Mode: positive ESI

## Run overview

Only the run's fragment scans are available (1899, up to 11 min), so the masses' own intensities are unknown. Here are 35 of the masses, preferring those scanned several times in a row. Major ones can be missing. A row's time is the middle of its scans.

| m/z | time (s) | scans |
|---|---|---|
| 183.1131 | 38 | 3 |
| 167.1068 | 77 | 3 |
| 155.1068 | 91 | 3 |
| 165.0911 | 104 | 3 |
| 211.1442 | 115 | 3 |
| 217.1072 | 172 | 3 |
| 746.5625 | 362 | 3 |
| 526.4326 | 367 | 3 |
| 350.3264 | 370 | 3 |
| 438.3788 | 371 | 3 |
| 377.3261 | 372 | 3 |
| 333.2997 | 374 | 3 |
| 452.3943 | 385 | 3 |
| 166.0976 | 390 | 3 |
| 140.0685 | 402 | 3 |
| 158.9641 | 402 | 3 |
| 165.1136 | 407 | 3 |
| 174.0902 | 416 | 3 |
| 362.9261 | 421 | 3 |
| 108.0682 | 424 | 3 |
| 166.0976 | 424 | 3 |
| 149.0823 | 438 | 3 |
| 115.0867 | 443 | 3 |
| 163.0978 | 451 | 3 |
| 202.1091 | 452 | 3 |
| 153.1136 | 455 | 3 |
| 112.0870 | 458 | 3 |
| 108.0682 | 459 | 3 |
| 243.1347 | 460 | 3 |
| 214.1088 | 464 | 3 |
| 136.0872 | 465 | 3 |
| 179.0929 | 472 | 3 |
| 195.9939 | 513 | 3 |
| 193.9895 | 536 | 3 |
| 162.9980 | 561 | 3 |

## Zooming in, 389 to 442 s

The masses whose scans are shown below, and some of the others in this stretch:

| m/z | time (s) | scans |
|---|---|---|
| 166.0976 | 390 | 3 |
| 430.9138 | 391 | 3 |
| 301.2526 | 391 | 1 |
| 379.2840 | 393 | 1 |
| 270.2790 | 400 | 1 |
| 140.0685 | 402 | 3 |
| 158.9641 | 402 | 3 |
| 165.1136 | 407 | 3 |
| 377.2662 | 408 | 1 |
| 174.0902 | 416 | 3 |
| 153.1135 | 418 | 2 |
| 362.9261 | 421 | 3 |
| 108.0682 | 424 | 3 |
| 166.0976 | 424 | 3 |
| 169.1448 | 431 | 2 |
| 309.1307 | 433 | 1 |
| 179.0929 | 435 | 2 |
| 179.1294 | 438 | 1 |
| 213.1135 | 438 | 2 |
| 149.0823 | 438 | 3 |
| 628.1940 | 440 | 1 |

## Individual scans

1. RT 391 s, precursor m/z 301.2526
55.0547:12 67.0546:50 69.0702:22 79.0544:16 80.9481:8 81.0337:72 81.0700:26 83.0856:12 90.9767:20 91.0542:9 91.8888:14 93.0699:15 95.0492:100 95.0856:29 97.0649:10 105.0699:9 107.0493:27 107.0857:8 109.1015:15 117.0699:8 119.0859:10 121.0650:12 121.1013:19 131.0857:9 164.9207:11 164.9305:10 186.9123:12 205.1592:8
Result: Peaks explained: 95.0856 C7H11+, 95.0492 C6H7O+, 81.0337 C5H5O+, 67.0546 C5H7+. Ion formula C21H33O+; adduct and structure open.
Possible structures (probability):
2-[(1E,8Z,11Z)-heptadeca-1,8,11-trienyl]furan, CCCCCC=CCC=CCCCCCC=Cc1ccco1 as [M+H]+ (0.44)
1,4-Epoxy-16-hydroxyheneicos-1,3,12,14-tetraene, CCCCCC(O)C=CC=CCCCCCCCc1ccco1 as [M+H-H2O]+ (0.09)
other (0.47)

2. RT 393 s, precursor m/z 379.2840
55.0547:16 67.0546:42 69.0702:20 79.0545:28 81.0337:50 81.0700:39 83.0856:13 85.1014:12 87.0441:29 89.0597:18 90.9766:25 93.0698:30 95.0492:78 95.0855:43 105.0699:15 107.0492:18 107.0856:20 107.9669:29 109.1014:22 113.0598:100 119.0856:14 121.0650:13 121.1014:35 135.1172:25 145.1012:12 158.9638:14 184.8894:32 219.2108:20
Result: Fragments: 113.0598 C6H9O2+, 95.0855 C7H11+, 95.0492 C6H7O+, 81.0700 C6H9+, 81.0337 C5H5O+, 67.0546 C5H7+. Best ion formula, uncertain: C23H39O4+.
Possible structures for C23H38O4 [M+H]+ (probability):
Persenone A, CCCCCC=CCC=CCCCCCC=CC(=O)CC(O)COC(C)=O (0.20)
other (0.80)

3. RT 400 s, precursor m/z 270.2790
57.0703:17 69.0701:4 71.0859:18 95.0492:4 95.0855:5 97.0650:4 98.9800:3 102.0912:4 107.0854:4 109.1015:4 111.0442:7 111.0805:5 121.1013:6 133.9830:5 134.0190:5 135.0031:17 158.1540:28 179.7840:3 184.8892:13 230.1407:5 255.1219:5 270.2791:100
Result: Assigned ions: 158.1540 C9H20NO+, 71.0859 C5H11+, 57.0703 C4H9+. C17H36NO+; most likely C17H35NO as [M+H]+. No structure assigned.
Possible structures for C17H35NO [M+H]+ (probability):
N-octylnonanamide, CCCCCCCCNC(=O)CCCCCCCC (0.14)
N,N-bis(2-ethylhexyl)formamide, CCCCC(CC)CN(C=O)CC(CC)CCCC (0.12)
N,N-dioctylformamide, CCCCCCCCN(C=O)CCCCCCCC (0.04)
7-methyl-N-octyloctanamide, CCCCCCCCNC(=O)CCCCCC(C)C (0.04)
other (0.66)

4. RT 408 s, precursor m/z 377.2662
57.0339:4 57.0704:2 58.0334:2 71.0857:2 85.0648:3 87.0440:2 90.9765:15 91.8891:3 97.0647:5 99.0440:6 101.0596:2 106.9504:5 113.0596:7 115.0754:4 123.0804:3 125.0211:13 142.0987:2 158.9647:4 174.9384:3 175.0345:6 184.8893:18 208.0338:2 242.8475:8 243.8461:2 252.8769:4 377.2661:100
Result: Ion formula C21H38NaO4+; adduct and structure open. This scan alone may not settle the call.

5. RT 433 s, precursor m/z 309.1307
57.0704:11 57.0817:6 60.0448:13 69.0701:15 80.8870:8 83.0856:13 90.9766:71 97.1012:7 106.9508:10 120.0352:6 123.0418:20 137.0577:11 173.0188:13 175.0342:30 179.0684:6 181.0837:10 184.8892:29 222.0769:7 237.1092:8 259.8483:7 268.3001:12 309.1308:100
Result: Best ion formula, uncertain: C14H22NaO6+. Another ion of the same compound would help confirm this.

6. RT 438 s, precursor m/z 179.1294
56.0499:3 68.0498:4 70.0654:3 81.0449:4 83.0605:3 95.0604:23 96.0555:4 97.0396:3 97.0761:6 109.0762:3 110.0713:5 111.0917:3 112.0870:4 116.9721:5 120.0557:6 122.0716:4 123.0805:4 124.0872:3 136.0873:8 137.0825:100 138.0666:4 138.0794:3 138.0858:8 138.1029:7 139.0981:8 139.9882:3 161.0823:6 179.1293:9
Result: Losses from the precursor: C3H6 to 137.0825. Assigned ions: 137.0825 C6H9N4+, 95.0604 C5H7N2+. C9H15N4+; most likely C9H14N4 as [M+H]+. No structure assigned.

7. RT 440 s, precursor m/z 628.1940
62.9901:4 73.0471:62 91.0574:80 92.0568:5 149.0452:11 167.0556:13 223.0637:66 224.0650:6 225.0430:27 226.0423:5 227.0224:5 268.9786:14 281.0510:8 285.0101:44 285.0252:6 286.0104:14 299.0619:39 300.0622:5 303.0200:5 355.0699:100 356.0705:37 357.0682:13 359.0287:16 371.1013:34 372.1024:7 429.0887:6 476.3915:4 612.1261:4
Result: Likely siloxane background ion.

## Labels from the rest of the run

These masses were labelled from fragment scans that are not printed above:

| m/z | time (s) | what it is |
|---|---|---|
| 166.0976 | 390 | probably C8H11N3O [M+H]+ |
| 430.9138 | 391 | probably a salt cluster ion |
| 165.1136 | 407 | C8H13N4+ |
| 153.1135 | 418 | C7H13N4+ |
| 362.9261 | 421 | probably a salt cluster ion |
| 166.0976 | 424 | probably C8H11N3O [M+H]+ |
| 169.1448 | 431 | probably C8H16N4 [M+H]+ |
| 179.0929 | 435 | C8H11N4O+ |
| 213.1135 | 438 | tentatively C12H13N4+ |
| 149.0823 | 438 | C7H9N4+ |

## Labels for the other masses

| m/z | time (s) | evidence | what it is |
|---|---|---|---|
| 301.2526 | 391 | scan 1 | C21H33O+ |
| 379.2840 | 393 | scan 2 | tentatively C23H39O4+ |
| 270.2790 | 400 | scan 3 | probably C17H35NO [M+H]+ |
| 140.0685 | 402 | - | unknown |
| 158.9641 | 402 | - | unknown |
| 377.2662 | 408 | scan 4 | probably C21H38NaO4+ |
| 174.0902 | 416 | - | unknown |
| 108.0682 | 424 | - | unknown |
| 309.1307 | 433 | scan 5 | tentatively C14H22NaO6+ |
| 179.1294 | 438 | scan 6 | probably C9H14N4 [M+H]+ |
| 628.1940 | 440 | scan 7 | probably a siloxane background ion |